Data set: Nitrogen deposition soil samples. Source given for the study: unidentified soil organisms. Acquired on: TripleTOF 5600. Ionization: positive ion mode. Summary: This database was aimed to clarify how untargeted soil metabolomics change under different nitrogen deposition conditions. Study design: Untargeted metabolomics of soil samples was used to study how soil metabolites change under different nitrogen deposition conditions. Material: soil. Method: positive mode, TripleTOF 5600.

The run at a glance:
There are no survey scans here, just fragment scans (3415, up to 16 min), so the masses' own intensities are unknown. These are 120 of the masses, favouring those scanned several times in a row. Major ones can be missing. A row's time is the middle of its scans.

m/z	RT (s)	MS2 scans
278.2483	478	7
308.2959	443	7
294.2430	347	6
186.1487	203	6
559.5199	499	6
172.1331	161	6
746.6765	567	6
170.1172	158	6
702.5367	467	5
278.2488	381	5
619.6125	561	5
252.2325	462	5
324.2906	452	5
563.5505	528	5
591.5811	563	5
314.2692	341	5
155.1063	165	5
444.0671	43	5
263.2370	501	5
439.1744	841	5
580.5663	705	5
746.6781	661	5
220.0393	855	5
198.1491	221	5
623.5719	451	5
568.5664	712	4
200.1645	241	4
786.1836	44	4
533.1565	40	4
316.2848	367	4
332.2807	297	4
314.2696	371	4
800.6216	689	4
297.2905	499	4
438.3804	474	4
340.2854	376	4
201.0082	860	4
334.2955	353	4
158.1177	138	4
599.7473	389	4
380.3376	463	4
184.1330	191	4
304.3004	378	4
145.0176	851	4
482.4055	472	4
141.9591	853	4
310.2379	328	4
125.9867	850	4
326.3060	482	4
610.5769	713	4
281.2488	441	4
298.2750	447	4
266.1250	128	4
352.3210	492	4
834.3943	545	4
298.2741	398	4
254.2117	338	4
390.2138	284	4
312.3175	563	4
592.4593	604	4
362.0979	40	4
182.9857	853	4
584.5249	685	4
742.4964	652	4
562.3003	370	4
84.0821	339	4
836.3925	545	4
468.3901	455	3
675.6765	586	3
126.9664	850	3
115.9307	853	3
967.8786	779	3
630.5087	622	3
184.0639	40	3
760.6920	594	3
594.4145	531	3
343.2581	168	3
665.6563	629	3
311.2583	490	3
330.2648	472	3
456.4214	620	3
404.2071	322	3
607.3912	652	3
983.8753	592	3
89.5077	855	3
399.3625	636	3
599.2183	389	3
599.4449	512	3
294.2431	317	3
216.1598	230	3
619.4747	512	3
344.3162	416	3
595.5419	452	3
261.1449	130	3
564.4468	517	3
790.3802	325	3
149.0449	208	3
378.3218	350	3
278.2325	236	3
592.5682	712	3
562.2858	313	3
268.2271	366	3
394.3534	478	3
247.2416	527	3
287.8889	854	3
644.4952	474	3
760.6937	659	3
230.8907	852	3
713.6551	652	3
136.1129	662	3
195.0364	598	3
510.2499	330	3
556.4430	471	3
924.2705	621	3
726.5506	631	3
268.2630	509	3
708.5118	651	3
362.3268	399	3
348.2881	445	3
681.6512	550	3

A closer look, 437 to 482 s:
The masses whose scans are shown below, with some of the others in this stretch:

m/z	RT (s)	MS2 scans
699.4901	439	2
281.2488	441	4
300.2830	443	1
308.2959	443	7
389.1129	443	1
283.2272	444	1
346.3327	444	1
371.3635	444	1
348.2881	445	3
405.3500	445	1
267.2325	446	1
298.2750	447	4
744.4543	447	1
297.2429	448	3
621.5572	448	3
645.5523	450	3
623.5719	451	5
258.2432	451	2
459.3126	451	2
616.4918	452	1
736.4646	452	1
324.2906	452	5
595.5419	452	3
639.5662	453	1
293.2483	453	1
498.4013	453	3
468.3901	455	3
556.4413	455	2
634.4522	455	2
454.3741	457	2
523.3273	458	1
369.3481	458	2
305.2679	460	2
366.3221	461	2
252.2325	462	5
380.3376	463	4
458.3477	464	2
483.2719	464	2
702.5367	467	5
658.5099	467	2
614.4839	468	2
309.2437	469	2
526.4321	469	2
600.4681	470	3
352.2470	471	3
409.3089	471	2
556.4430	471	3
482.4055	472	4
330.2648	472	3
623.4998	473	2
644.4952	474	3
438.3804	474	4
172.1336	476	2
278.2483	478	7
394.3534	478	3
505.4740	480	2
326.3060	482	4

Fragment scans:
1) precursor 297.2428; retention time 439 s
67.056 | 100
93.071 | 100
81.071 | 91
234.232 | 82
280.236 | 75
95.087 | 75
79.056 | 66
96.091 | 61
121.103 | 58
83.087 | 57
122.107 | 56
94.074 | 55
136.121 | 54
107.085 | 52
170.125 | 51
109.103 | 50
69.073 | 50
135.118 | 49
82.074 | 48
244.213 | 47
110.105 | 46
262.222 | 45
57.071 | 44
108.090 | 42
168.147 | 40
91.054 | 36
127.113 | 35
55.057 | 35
The ion is C18H33O3+. Some main peaks are unassigned, so the spectrum may be mixed.

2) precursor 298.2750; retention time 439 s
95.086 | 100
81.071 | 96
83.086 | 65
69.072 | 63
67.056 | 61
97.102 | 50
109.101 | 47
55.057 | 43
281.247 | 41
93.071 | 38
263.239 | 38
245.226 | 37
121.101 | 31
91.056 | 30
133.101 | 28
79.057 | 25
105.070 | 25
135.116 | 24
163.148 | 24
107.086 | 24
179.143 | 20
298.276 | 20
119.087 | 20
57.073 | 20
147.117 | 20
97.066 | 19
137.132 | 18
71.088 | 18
The ion is C18H36NO2+.
Fragment ions: 81.071: C6H9+; 83.086: C6H11+; 93.071: C7H9+; 95.086: C7H11+; 97.066: C6H9O+; 97.102: C7H13+; 105.070: C8H9+; 107.086: C8H11+; 109.101: C8H13+ (C10H23NO2 lost); 119.087: C9H11+; 121.101: C9H13+; 133.101: C10H13+; 135.116: C10H15+; 137.132: C10H17+ (C8H19NO2 lost); 147.117: C11H15+; 163.148: C12H19+; 245.226: C18H29+ (2 H2O + NH3 lost); 263.239: C18H31O+ (H2O + NH3 lost); 281.247: C18H33O2+ (NH3 lost); 298.276: C18H36NO2+ precursor

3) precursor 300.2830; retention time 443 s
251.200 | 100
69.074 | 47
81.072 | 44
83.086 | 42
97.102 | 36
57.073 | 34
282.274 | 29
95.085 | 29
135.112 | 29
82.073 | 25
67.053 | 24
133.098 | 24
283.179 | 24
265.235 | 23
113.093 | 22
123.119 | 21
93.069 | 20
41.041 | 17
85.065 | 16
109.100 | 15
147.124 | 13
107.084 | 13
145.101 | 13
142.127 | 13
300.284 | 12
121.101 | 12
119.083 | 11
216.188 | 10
Neutral losses: H2O to 282.274. By mass alone: 97.102 C7H13+, 83.086 C6H11+, 81.072 C6H9+. No formula scored well. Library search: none.

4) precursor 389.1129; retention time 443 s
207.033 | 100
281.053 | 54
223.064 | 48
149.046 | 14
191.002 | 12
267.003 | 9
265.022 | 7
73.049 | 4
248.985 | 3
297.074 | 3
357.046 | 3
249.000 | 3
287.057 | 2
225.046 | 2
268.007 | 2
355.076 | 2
Likely siloxane background ion.

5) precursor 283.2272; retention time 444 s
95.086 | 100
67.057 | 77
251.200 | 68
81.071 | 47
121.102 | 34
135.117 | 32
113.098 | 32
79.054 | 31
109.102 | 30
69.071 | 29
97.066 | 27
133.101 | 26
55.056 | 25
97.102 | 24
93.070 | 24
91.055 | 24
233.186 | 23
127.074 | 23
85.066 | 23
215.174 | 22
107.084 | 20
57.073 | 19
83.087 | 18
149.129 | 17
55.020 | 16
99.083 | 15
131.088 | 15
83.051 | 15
C17H31O3+; most likely C17H30O3 as [M+H]+. No structure assigned.
Fragment ions: 69.071: C5H9+; 79.054: C6H7+; 81.071: C6H9+; 83.051: C5H7O+; 85.066: C5H9O+ (C12H22O2 lost); 91.055: C7H7+; 93.070: C7H9+ (C10H22O3 lost); 95.086: C7H11+ (C10H20O3 lost); 97.066: C6H9O+ (C11H22O2 lost); 97.102: C7H13+ (C10H18O3 lost); 109.102: C8H13+ (C9H18O3 lost); 121.102: C9H13+ (C8H18O3 lost); 133.101: C10H13+; 135.117: C10H15+ (C7H16O3 lost); 251.200: C16H27O2+ (CH4O lost)

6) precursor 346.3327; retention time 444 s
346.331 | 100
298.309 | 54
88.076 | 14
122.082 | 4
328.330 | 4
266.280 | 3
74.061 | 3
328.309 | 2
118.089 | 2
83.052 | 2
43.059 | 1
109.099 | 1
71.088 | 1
The ion is C20H44NO3+.
Structure candidates for C20H44NO3 [M]+, most likely first: 18% CCCCCCCCCCCCCCCC[N+](O)(CCO)CCO (in silico); 82% not listed
Fragment ions: 74.061: C3H8NO+; 88.076: C4H10NO+; 122.082: C4H12NO3+; 298.309: C19H40NO+ (CH4O2 lost); 346.331: C20H44NO3+ precursor

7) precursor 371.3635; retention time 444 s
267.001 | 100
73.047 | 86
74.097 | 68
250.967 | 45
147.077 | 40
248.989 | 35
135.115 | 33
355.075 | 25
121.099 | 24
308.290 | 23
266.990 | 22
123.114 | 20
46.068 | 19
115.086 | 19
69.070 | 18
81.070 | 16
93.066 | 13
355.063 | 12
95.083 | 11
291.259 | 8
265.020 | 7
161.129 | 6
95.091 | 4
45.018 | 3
Likely siloxane background ion.

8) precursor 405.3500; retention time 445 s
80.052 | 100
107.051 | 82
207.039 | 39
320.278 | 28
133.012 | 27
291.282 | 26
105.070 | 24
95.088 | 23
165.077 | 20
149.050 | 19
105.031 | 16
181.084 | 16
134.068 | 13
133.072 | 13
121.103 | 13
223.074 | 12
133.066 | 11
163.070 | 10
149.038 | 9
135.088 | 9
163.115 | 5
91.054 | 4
By mass alone: 121.103 C9H13+, 105.070 C8H9+. No formula scored well. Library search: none.

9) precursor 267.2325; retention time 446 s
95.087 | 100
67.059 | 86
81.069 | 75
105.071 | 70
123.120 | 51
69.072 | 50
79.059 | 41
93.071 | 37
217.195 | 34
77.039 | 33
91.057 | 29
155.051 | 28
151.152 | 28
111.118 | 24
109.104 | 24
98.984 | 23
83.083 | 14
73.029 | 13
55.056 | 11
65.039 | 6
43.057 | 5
The ion is C17H31O2+.
Fragment ions: 65.039: C5H5+; 69.072: C5H9+ (C12H22O2 lost); 73.029: C3H5O2+ (C14H26 lost); 77.039: C6H5+; 81.069: C6H9+ (C11H22O2 lost); 93.071: C7H9+ (C10H22O2 lost); 95.087: C7H11+ (C10H20O2 lost); 105.071: C8H9+; 111.118: C8H15+ (C9H16O2 lost); 217.195: C16H25+

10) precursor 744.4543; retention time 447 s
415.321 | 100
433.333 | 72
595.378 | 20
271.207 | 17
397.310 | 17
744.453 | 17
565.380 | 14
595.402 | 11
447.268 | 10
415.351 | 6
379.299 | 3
Ion formula probably C38H66NO13+.
Fragment ions: 271.207: C19H27O+; 397.310: C27H41O2+; 415.321: C27H43O3+; 433.333: C27H45O4+; 565.380: C32H53O8+ (C6H13NO5 lost); 744.453: C38H66NO13+ precursor

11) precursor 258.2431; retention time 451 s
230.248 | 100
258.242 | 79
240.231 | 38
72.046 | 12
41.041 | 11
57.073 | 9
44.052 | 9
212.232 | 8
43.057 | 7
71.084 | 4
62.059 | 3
C15H32NO2+; most likely C15H31NO2 as [M+H]+. No structure assigned.
Structure candidates for C15H31NO2 [M+H]+, most likely first: 20% CCCCCCCCCCCCN(C=O)CCO (in silico); 80% not listed
Fragment ions: 72.046: C3H6NO+ (C12H26O lost); 230.248: C14H32NO+ (CO lost); 240.231: C15H30NO+ (H2O lost); 258.242: C15H32NO2+ precursor

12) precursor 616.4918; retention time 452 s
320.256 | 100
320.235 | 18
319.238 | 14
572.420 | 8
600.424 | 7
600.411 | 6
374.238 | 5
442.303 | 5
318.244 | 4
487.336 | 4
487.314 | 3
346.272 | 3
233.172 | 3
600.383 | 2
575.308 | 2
Ion formula probably C36H67NNaO5+. This ion alone may not settle the call.
Fragment ions: 318.244: C20H32NO2+

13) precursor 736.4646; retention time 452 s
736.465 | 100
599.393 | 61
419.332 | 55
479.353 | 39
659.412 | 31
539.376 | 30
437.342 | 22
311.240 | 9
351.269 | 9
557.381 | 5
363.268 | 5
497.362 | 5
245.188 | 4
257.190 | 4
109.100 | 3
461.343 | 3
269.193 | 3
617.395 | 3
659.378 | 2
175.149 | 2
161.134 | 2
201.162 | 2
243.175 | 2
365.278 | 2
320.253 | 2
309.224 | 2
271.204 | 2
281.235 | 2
C40H66NO11+; most likely C40H62O11 as [M+NH4]+. No structure assigned.
Fragment ions: 109.100: C8H13+; 257.190: C18H25O+; 269.193: C19H25O+; 311.240: C22H31O+; 351.269: C25H35O+; 363.268: C26H35O+; 419.332: C30H43O+; 437.342: C30H45O2+; 479.353: C32H47O3+; 497.362: C32H49O4+; 557.381: C34H53O6+ (C6H13NO5 lost); 599.393: C36H55O7+ (C4H11NO4 lost); 617.395: C32H57O11+ (C8H9N lost); 659.412: C38H59O9+ (C2H7NO2 lost); 736.465: C40H66NO11+ precursor

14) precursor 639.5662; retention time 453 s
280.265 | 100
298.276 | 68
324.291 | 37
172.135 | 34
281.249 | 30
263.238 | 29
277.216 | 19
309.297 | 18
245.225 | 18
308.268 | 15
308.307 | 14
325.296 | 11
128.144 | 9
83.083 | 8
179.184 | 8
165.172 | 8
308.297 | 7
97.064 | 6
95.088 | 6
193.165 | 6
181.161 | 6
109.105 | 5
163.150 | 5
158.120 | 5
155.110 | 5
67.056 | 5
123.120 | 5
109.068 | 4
By mass alone: 172.135 C9H18NO2+, 163.150 C12H19+, 128.144 C8H18N+, 67.056 C5H7+. No formula scored well. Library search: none.

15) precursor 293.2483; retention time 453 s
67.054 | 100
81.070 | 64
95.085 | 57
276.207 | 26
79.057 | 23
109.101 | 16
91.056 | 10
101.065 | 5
The ion is C19H33O2+.
Fragment ions: 67.054: C5H7+; 81.070: C6H9+; 95.085: C7H11+ (C12H22O2 lost); 109.101: C8H13+ (C11H20O2 lost)

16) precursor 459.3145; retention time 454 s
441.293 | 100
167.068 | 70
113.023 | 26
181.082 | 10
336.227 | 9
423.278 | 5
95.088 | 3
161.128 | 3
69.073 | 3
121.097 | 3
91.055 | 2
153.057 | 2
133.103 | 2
Ion formula probably C28H43O5+. A better scan would help confirm this.

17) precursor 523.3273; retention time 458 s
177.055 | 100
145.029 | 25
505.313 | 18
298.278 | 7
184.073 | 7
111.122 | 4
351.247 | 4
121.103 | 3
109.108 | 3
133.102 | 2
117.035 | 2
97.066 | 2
The ion is C29H47O8+.
Structure candidates for C29H46O8 [M+H]+, most likely first: 15% COc1cc(C=CC(=O)OCCCCCCCCCCCCCCCC(=O)OC(CO)CO)ccc1O; 6% COc1cc(C=CC(=O)OCCCCCCCCCCCCCCCC(=O)OCC(O)CO)ccc1O (in silico); 79% not listed
Fragment ions: 145.029: C9H5O2+; 177.055: C10H9O3+

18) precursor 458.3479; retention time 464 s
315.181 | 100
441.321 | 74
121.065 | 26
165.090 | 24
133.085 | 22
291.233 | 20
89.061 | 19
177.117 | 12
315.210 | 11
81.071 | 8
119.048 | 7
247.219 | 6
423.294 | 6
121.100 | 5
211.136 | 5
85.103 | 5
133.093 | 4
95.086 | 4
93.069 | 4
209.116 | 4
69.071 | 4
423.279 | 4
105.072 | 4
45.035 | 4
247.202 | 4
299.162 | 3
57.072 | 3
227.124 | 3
C25H48NO6+; most likely C25H44O6 as [M+NH4]+. No structure assigned.
Structure candidates for C25H44O6 [M+NH4]+, most likely first: 50% CCCCCCC(C)(C)c1ccc(OCCOCCOCCOCCOCCO)cc1; 6% CCCCCCCCCc1ccc(OCCOCCOCCOCCOCCO)cc1; 4% CCC(C)CCC(CC)c1ccc(OCCOCCOCCOCCOCCO)cc1; 4% CCCCCC(C)(CC)c1ccc(OCCOCCOCCOCCOCCO)cc1; 36% not listed
Fragment ions: 81.071: C6H9+; 85.103: C6H13+; 119.048: C8H7O+; 121.065: C8H9O+; 315.181: C16H27O6+ (C9H21N lost); 441.321: C25H45O6+ (NH3 lost)

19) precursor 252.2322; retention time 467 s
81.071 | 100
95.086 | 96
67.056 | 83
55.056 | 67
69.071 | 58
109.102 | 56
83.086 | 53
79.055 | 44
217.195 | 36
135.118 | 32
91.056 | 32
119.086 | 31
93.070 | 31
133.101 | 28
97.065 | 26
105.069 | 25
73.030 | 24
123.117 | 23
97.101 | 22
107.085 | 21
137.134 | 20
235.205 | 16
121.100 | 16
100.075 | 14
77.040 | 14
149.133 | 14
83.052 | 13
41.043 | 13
Tentatively the lipid FA 16:2 amide (C16H29NO, [M+H]+).
Fragment ions: 55.056: C4H7+ (C12H23NO lost); 67.056: C5H7+ (C11H23NO lost); 69.071: C5H9+ (C11H21NO lost); 77.040: C6H5+; 79.055: C6H7+ (C10H23NO lost); 81.071: C6H9+ (C10H21NO lost); 83.086: C6H11+ (C10H19NO lost); 91.056: C7H7+; 93.070: C7H9+ (C9H21NO lost); 95.086: C7H11+ (C9H19NO lost); 97.065: C6H9O+ (C10H21N lost); 97.101: C7H13+ (C9H17NO lost); 100.075: C5H10NO+ (C11H20 lost); 105.069: C8H9+; 107.085: C8H11+ (C8H19NO lost); 109.102: C8H13+ (C8H17NO lost); 119.086: C9H11+; 121.100: C9H13+ (C7H17NO lost); 123.117: C9H15+ (C7H15NO lost); 133.101: C10H13+; 135.118: C10H15+ (C6H15NO lost); 137.134: C10H17+ (C6H13NO lost); 149.133: C11H17+ (C5H13NO lost); 217.195: C16H25+ (H2O + NH3 lost); 235.205: C16H27O+ (NH3 lost)

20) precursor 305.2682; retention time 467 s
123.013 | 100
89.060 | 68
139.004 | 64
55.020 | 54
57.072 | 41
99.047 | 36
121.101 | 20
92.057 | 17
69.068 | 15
Ion formula probably C17H37O4+. This ion alone may not settle the call.

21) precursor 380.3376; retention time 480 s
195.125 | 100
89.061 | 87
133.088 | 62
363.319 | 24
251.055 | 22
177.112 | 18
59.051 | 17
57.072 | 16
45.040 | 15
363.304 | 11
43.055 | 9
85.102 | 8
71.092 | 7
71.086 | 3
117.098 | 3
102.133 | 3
The ion is C20H46NO5+.

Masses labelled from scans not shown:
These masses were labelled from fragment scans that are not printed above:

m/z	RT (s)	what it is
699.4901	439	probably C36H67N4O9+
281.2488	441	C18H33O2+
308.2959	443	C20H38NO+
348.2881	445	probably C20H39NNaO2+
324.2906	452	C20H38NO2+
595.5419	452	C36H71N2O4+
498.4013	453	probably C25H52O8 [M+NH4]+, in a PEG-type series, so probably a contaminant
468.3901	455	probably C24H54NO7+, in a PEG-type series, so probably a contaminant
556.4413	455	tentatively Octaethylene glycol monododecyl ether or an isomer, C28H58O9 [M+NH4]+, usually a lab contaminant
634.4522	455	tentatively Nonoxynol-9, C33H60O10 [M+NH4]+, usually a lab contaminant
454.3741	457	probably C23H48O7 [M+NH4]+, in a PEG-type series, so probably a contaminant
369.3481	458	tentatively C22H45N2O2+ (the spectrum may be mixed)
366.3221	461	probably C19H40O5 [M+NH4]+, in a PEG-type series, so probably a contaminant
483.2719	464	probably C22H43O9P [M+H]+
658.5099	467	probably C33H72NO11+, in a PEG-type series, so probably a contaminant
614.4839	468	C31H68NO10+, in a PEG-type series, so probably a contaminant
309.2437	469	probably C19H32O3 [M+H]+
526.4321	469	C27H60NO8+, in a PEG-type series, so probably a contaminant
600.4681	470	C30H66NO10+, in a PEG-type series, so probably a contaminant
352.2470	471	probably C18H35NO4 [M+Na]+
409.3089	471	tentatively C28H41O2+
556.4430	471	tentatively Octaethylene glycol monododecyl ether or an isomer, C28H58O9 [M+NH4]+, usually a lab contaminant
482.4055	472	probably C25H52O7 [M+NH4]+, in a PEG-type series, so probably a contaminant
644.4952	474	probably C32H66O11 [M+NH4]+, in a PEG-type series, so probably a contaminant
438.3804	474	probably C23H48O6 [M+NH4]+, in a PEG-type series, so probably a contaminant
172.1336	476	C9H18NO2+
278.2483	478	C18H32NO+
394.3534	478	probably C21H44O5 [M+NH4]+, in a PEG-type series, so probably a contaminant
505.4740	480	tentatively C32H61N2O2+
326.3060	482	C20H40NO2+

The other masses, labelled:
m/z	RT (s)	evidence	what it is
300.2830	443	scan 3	unknown
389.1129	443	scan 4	probably a siloxane background ion
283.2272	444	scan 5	probably C17H30O3 [M+H]+
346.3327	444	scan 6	C20H44NO3+
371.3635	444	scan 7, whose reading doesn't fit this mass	unknown
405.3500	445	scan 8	unknown
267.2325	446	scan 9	C17H31O2+
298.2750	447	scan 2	C18H36NO2+
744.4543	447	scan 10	tentatively C38H66NO13+
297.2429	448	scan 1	probably C18H33O3+ (the spectrum may be mixed)
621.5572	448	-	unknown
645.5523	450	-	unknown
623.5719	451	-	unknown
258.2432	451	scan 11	probably C15H31NO2 [M+H]+
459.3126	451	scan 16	tentatively C28H43O5+
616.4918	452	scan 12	tentatively C36H67NNaO5+
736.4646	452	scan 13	probably C40H62O11 [M+NH4]+
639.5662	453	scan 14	unknown
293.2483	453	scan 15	C19H33O2+
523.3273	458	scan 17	C29H47O8+
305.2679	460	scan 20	tentatively C17H37O4+
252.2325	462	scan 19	tentatively FA 16:2 amide, C16H29NO [M+H]+
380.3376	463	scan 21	probably C20H46NO5+, in a PEG-type series, so probably a contaminant
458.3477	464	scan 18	probably C25H44O6 [M+NH4]+, in a PEG-type series, so probably a contaminant
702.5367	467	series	likely a PEG-type polymer or detergent, in a series with steps of C2H4O
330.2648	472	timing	probably [M+H]+ of the molecule that gives 352.2470 (C18H35NO4)
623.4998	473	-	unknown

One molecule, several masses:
- At 471 s, 2 masses probably come from one molecule, C18H35NO4: 352.2470 [M+Na]+ and 330.2648 [M+H]+.